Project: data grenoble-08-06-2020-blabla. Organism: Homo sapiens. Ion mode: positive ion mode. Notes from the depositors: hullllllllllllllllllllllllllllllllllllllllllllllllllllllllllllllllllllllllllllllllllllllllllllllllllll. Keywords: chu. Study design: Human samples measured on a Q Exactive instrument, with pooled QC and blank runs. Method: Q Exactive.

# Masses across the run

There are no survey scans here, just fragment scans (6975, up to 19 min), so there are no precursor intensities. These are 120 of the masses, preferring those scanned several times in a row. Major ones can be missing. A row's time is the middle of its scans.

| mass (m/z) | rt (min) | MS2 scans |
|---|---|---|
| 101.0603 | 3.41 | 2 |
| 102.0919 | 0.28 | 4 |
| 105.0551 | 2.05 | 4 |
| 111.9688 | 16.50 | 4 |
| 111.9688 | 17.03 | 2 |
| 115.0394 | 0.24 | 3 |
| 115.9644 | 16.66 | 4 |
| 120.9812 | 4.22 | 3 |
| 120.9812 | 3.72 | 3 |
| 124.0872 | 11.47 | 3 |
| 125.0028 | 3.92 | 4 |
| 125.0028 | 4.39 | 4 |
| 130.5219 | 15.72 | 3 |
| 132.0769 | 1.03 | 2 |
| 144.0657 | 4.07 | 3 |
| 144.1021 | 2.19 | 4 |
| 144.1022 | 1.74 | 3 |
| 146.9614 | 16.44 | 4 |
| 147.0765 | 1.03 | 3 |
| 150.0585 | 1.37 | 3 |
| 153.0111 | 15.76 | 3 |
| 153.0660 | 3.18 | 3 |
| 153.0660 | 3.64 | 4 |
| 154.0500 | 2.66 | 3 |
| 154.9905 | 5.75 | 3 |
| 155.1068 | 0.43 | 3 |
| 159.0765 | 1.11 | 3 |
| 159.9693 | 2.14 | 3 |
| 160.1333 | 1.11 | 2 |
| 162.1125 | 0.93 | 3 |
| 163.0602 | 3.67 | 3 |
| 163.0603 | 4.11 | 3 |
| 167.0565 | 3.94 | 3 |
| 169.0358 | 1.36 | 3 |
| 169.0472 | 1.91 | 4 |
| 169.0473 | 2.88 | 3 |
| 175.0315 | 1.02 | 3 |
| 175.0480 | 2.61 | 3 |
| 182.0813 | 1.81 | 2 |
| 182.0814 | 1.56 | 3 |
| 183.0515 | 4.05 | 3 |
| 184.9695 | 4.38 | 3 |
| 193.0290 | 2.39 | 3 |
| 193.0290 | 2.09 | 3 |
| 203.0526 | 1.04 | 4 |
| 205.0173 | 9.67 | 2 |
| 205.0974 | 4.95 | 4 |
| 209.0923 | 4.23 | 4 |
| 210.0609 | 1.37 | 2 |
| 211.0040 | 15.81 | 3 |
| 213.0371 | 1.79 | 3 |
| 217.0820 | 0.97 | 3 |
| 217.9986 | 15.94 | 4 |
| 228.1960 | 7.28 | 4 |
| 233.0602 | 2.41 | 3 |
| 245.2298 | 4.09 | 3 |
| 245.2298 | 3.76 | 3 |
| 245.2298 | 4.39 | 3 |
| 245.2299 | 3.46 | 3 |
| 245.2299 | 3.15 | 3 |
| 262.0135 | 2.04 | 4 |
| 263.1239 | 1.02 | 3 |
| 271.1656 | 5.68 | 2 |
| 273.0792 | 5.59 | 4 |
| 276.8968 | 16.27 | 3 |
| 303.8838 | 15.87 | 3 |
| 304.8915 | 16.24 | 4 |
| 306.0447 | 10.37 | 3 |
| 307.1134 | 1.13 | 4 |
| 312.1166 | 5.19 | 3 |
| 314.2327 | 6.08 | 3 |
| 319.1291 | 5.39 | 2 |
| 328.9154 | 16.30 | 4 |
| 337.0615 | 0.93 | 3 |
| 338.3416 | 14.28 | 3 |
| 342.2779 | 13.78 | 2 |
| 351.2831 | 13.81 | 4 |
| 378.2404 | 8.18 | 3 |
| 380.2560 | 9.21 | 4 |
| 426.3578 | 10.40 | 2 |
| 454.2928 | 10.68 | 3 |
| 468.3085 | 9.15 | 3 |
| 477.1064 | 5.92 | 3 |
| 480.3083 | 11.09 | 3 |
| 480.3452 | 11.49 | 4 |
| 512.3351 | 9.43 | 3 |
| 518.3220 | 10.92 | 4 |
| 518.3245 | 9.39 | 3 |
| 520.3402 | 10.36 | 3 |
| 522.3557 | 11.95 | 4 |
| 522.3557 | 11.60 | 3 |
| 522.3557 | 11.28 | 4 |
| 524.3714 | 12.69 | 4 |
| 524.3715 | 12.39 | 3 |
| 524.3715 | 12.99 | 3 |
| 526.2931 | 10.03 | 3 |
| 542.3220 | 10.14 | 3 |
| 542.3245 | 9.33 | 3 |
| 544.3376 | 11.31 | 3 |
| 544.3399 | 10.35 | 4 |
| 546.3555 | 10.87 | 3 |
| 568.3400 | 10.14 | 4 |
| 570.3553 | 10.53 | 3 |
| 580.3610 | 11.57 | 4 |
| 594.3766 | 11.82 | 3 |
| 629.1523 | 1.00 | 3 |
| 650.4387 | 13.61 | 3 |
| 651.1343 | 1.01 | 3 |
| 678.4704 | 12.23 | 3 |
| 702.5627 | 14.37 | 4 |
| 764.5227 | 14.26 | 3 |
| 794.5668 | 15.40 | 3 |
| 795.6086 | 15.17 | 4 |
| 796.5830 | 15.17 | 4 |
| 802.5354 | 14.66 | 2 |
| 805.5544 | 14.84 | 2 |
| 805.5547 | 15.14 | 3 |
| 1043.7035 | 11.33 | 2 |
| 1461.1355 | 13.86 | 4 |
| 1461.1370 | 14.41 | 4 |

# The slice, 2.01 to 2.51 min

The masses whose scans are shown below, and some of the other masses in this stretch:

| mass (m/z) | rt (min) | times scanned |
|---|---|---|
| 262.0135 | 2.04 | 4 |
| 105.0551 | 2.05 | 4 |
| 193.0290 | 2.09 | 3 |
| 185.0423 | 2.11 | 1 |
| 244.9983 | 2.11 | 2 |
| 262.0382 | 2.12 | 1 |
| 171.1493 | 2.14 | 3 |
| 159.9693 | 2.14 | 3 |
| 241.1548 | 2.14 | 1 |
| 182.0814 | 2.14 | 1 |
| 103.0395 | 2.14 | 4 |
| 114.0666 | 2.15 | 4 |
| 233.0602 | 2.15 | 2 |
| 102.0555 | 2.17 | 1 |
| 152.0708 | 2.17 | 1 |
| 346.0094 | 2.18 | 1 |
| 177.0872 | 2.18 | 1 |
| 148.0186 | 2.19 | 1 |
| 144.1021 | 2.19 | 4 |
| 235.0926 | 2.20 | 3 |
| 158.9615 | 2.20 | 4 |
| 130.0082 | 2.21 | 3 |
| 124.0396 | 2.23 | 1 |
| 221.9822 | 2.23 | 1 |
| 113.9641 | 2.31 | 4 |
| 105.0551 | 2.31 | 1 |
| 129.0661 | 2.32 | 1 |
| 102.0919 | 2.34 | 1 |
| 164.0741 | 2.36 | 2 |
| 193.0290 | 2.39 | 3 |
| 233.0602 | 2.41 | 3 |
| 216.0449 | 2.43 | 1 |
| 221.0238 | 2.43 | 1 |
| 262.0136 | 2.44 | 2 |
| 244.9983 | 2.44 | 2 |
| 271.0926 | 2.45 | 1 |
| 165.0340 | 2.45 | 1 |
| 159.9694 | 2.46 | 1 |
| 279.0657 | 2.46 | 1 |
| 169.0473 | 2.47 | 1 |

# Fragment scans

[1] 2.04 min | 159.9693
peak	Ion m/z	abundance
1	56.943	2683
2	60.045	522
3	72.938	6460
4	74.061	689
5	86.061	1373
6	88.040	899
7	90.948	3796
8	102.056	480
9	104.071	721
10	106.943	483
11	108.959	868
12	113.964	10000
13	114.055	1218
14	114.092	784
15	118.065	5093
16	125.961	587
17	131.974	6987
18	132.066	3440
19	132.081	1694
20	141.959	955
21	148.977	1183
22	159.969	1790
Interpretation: Likely inorganic or metal-containing ion. Estimated probability 0.80.

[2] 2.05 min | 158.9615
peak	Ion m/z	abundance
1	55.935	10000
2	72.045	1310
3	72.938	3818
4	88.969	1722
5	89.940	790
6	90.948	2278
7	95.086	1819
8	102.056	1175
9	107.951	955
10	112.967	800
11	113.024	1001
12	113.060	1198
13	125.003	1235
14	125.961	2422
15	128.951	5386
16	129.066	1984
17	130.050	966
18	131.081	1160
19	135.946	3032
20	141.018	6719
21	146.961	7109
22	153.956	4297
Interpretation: Likely salt cluster ion. Estimated probability 0.97.

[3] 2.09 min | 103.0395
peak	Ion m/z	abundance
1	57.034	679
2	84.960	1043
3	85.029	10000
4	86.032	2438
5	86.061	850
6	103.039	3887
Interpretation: Best ion formula, uncertain: C4H7O3+. Estimated probability 0.58.
Peak formulas, by exact mass:
  m/z 57.034 C3H5O+
  m/z 85.029 C4H5O2+
  m/z 103.039 C4H7O3+ (precursor)

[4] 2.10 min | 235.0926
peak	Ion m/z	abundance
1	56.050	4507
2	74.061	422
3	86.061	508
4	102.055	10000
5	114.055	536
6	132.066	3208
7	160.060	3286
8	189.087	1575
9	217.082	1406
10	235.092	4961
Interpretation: [M+H]+ of C8H14N2O6, probably Ethylenediaminetriacetic acid, O=C(O)CNCCN(CC(=O)O)CC(=O)O. Estimated probability 0.71.
Peak formulas, by exact mass:
  m/z 56.050 C3H6N+
  m/z 74.061 C3H8NO+
  m/z 86.061 C4H8NO+
  m/z 102.055 C4H8NO2+
  m/z 114.055 C5H8NO2+
  m/z 132.066 C5H10NO3+
  m/z 160.060 C6H10NO4+
  m/z 217.082 C8H13N2O5+
  m/z 235.092 C8H15N2O6+ (precursor)
Possible structures for C8H14N2O6 [M+H]+ (probability):
  71% Ethylenediaminetriacetic acid, O=C(O)CNCCN(CC(=O)O)CC(=O)O
  29% other

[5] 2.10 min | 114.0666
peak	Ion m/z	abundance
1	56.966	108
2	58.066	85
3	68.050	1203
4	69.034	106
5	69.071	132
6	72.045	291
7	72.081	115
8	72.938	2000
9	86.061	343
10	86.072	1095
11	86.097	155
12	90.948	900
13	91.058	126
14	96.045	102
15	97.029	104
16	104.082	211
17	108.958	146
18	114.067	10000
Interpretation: Best ion formula, uncertain: C4H8N3O+.

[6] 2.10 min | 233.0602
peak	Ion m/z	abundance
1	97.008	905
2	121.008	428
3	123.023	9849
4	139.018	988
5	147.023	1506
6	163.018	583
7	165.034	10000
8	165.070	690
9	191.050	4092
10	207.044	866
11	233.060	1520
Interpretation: Neutral losses: C2H2O to 191.050. Ranked ion formulas (unconfirmed): C16H9O2+ 0.39. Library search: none.

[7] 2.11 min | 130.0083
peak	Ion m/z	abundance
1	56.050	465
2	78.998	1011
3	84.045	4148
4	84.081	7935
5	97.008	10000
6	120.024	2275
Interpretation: Likely aluminium adduct ion: AlC3H5NO3+. Estimated probability 0.52.

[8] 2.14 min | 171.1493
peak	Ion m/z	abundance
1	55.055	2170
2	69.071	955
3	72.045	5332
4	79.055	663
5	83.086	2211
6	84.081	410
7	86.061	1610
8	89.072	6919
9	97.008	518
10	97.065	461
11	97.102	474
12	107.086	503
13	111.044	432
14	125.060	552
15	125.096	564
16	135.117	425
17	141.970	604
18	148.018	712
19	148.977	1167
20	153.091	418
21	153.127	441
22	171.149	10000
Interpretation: Likely formula C9H18N2O ([M+H]+, ion C9H19N2O+). Estimated probability 0.86.
Peak formulas, by exact mass:
  m/z 55.055 C4H7+
  m/z 69.071 C5H9+
  m/z 72.045 C3H6NO+
  m/z 79.055 C6H7+
  m/z 83.086 C6H11+
  m/z 84.081 C5H10N+
  m/z 86.061 C4H8NO+
  m/z 89.072 C3H9N2O+
  m/z 97.065 C6H9O+
  m/z 97.102 C7H13+
  m/z 107.086 C8H11+
  m/z 125.096 C8H13O+
  m/z 171.149 C9H19N2O+ (precursor)
Possible structures for C9H18N2O [M+H]+ (probability):
  46% 3-Cyclohexyl-1,1-dimethylurea, CN(C)C(=O)NC1CCCCC1
  54% other

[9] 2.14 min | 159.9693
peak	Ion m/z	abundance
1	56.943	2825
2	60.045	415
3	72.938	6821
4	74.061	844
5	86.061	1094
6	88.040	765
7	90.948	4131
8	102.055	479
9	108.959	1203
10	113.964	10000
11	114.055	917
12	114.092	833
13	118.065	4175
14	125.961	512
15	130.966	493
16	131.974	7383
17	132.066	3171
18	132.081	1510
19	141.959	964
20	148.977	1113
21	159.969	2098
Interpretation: Likely inorganic or metal-containing ion. Estimated probability 0.80.

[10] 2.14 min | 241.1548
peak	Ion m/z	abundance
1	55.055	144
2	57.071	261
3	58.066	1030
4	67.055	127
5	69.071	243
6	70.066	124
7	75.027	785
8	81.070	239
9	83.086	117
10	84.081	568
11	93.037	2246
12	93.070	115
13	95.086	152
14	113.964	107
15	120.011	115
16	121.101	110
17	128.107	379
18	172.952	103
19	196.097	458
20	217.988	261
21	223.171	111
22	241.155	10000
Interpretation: Best ion formula, uncertain: C12H21N2O3+. This spectrum alone may not be enough to confirm it.

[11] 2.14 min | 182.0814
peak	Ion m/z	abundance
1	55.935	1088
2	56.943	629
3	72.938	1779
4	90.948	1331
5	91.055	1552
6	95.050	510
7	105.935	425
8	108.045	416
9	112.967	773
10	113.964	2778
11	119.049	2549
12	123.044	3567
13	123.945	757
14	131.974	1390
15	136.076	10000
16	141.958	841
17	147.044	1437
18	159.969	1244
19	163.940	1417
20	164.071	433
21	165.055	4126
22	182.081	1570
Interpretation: [M+H]+ of C9H11NO3, probably Tyrosine, NC(Cc1ccc(O)cc1)C(=O)O. Estimated probability 0.72.
Peak formulas, by exact mass:
  m/z 91.055 C7H7+ benzyl/tropylium
  m/z 95.050 C6H7O+
  m/z 108.045 C6H6NO+
  m/z 119.049 C8H7O+
  m/z 123.044 C7H7O2+
  m/z 136.076 C8H10NO+ tyrosine immonium
  m/z 147.044 C9H7O2+
  m/z 164.071 C9H10NO2+
  m/z 165.055 C9H9O3+
  m/z 182.081 C9H12NO3+ (precursor)
Possible structures for C9H11NO3 [M+H]+ (probability):
  72% Tyrosine, NC(Cc1ccc(O)cc1)C(=O)O
  28% other

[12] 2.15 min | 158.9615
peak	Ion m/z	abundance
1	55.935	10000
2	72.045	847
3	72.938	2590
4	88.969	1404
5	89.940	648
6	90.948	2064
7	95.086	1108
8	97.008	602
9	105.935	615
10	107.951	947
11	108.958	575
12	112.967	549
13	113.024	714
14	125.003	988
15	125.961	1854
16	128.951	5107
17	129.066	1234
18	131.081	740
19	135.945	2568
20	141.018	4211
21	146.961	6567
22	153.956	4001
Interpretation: Likely salt cluster ion. Estimated probability 0.97.

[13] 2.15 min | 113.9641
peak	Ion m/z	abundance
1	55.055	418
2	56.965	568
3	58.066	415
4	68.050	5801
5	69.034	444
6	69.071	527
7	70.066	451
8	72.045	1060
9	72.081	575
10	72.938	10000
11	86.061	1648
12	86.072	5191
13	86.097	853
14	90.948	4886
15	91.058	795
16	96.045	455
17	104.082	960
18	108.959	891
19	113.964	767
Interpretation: Likely iron adduct ion: FeC2H4NO+. Estimated probability 0.97.

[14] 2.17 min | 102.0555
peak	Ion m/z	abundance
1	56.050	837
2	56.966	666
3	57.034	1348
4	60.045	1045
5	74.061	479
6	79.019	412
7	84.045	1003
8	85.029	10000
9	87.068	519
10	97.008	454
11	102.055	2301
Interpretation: Likely formula C4H7NO2 ([M+H]+, ion C4H8NO2+). Estimated probability 0.75.
Peak formulas, by exact mass:
  m/z 56.050 C3H6N+
  m/z 57.034 C3H5O+
  m/z 60.045 C2H6NO+
  m/z 74.061 C3H8NO+
  m/z 84.045 C4H6NO+
  m/z 85.029 C4H5O2+
  m/z 102.055 C4H8NO2+ (precursor)
Possible structures for C4H7NO2 [M+H]+ (probability):
  27% Acetoacetamide, CC(=O)CC(N)=O
  73% other

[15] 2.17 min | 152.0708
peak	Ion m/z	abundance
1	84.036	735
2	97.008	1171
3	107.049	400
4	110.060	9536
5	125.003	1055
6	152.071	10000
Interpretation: Likely Acetaminophen, CC(=O)Nc1ccc(O)cc1 or a close isomer (C8H9NO2, [M+H]+). Estimated probability 0.70.
Peak formulas, by exact mass:
  m/z 107.049 C7H7O+
  m/z 110.060 C6H8NO+
  m/z 152.071 C8H10NO2+ (precursor)
Possible structures for C8H9NO2 [M+H]+ (probability):
  41% Acetaminophen, CC(=O)Nc1ccc(O)cc1
  59% other

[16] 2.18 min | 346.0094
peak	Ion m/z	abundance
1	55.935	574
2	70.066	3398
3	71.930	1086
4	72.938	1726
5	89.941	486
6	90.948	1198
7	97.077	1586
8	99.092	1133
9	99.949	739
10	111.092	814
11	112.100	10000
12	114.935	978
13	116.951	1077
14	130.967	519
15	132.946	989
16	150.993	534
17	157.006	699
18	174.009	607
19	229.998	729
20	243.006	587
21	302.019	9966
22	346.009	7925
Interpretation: Likely iron adduct ion: FeC10H14N2O8+. Estimated probability 0.67.

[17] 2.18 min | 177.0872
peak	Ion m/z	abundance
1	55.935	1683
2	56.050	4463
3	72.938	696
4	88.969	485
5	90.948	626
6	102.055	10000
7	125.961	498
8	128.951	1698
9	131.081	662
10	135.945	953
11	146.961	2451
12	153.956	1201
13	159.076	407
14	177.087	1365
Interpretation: [M+H]+ of C6H12N2O4, probably Ethylenediaminediacetic acid, O=C(O)CNCCNCC(=O)O. Estimated probability 0.71. Class: Carboxylic acids and derivatives.
Peak formulas, by exact mass:
  m/z 56.050 C3H6N+
  m/z 102.055 C4H8NO2+
  m/z 131.081 C5H11N2O2+
  m/z 177.087 C6H13N2O4+ (precursor)
Possible structures for C6H12N2O4 [M+H]+ (probability):
  71% Ethylenediaminediacetic acid, O=C(O)CNCCNCC(=O)O
  5% 2-amino-4-(2-aminoacetyl)oxybutanoic acid, NCC(=O)OCCC(N)C(=O)O
  24% other

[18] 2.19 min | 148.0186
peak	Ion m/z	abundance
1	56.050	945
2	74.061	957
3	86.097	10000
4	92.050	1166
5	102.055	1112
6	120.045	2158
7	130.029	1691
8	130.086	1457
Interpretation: Small ions: 56.050 C3H6N+. Formula: undetermined. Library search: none.

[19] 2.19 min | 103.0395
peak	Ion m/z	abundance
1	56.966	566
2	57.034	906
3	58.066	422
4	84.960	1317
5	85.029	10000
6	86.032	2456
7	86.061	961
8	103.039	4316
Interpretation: Best ion formula, uncertain: C4H7O3+. Estimated probability 0.58.
Peak formulas, by exact mass:
  m/z 57.034 C3H5O+
  m/z 85.029 C4H5O2+
  m/z 103.039 C4H7O3+ (precursor)

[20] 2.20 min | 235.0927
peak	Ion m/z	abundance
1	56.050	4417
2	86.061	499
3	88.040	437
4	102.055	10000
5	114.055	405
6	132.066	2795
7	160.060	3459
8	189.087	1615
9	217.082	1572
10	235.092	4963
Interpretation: [M+H]+ of C8H14N2O6, probably Ethylenediaminetriacetic acid, O=C(O)CNCCN(CC(=O)O)CC(=O)O. Estimated probability 0.71. Class: Carboxylic acids and derivatives.
Peak formulas, by exact mass:
  m/z 56.050 C3H6N+
  m/z 86.061 C4H8NO+
  m/z 88.040 C3H6NO2+
  m/z 102.055 C4H8NO2+
  m/z 114.055 C5H8NO2+
  m/z 132.066 C5H10NO3+
  m/z 160.060 C6H10NO4+
  m/z 189.087 C7H13N2O4+
  m/z 217.082 C8H13N2O5+
  m/z 235.092 C8H15N2O6+ (precursor)
Possible structures for C8H14N2O6 [M+H]+ (probability):
  71% Ethylenediaminetriacetic acid, O=C(O)CNCCN(CC(=O)O)CC(=O)O
  29% other

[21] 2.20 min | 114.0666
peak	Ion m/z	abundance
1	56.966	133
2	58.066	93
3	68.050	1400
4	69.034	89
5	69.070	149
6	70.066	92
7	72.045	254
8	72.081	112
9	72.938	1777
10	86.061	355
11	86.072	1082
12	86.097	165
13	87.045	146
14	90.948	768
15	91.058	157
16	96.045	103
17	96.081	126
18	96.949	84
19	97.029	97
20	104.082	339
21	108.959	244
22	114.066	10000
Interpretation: Best ion formula, uncertain: C4H8N3O+.

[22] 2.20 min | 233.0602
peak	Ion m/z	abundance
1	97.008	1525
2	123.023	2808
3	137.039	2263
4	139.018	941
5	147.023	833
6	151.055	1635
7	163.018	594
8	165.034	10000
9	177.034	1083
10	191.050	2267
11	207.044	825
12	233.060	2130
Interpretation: Neutral losses: C2H2O to 191.050. Ranked ion formulas (unconfirmed): C16H9O2+ 0.46. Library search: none.

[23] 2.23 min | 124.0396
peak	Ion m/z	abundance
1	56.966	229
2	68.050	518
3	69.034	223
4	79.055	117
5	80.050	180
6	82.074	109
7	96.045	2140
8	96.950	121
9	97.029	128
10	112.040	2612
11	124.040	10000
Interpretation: Likely formula C6H5NO2 ([M+H]+, ion C6H6NO2+). Estimated probability 0.77.
Peak formulas, by exact mass:
  m/z 68.050 C4H6N+
  m/z 69.034 C4H5O+
  m/z 80.050 C5H6N+
  m/z 96.045 C5H6NO+
  m/z 97.029 C5H5O2+
  m/z 124.040 C6H6NO2+ (precursor)

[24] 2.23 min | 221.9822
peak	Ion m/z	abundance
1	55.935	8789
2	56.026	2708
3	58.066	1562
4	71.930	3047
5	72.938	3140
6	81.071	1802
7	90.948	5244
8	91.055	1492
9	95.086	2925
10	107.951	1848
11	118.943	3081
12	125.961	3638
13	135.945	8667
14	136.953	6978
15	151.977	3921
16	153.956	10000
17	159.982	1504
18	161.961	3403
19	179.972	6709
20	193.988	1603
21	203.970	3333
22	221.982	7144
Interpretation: Likely inorganic or metal-containing ion. Estimated probability 0.80.

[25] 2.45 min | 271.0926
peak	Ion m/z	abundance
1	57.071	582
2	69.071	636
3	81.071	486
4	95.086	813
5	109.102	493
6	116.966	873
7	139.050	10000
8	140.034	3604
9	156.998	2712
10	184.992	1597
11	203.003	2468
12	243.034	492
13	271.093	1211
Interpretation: Likely formula C11H14N2O6 ([M+H]+, ion C11H15N2O6+). Estimated probability 0.81.
Peak formulas, by exact mass:
  m/z 57.071 C4H9+
  m/z 69.071 C5H9+
  m/z 81.071 C6H9+
  m/z 95.086 C7H11+
  m/z 109.102 C8H13+
  m/z 139.050 C6H7N2O2+
  m/z 140.034 C6H6NO3+
  m/z 271.093 C11H15N2O6+ (precursor)
Possible structures for C11H14N2O6 [M+H]+ (probability):
  11% 1 Beta-ribofuranosylpyridin-4-one 3-carboxamide, NC(=O)c1cn(C2OC(CO)C(O)C2O)ccc1=O
  89% other

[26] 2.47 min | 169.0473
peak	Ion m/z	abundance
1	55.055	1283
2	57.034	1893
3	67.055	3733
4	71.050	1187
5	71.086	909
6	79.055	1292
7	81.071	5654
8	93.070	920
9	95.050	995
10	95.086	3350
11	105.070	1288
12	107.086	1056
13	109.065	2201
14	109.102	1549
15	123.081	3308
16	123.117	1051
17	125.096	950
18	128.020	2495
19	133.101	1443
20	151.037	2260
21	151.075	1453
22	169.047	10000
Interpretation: Best ion formula, uncertain: C6H10NaO4+.

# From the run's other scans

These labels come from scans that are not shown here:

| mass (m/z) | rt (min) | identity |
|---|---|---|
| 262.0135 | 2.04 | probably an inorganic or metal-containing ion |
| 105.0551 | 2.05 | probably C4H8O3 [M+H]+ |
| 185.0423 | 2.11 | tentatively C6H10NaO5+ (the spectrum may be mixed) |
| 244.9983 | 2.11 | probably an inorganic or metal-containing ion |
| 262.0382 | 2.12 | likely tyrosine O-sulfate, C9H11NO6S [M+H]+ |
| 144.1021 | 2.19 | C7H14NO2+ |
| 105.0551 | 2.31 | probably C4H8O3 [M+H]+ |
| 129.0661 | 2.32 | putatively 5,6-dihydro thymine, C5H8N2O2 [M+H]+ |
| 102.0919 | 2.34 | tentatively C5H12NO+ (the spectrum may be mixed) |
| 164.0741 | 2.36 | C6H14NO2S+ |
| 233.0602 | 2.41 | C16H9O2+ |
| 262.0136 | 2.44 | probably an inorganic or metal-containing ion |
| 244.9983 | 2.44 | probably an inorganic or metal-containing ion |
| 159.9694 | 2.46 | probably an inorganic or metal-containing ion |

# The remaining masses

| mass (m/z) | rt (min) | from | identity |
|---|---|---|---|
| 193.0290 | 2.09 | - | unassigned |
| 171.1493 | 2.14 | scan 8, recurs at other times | probably C9H18N2O [M+H]+ (perhaps background, or a peak's tail) |
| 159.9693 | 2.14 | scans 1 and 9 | probably an inorganic or metal-containing ion |
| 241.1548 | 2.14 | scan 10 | tentatively C12H21N2O3+ |
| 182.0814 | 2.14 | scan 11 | likely Tyrosine, C9H11NO3 [M+H]+ |
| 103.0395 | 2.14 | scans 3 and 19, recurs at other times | tentatively C4H7O3+ (perhaps background, or a peak's tail) |
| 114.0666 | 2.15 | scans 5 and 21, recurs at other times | tentatively C4H8N3O+ (perhaps background, or a peak's tail) |
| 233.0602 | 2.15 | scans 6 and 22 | unassigned |
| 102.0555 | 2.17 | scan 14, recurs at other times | probably C4H7NO2 [M+H]+ (perhaps background, or a peak's tail) |
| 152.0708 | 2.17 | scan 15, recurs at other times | likely Acetaminophen or an isomer, C8H9NO2 [M+H]+ (perhaps background, or a peak's tail) |
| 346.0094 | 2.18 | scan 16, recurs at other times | probably an iron adduct ion (perhaps background, or a peak's tail) |
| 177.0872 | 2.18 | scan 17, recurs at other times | likely Ethylenediaminediacetic acid, C6H12N2O4 [M+H]+ (perhaps background, or a peak's tail) |
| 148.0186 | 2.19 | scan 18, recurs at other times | unassigned (perhaps background, or a peak's tail) |
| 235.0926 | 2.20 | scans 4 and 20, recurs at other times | likely Ethylenediaminetriacetic acid, C8H14N2O6 [M+H]+ (perhaps background, or a peak's tail) |
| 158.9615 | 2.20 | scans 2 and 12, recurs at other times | probably a salt cluster ion (perhaps background, or a peak's tail) |
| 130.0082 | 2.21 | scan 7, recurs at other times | probably an aluminium adduct ion (perhaps background, or a peak's tail) |
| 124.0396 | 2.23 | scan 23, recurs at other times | probably C6H5NO2 [M+H]+ (perhaps background, or a peak's tail) |
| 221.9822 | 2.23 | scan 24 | probably an inorganic or metal-containing ion |
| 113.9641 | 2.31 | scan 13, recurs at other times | probably an iron adduct ion (perhaps background, or a peak's tail) |
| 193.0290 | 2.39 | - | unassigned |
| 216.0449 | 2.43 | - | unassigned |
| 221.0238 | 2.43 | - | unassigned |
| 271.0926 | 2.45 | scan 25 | probably C11H14N2O6 [M+H]+ |
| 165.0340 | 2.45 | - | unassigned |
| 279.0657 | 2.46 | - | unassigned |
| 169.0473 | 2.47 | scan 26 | tentatively C6H10NaO4+ |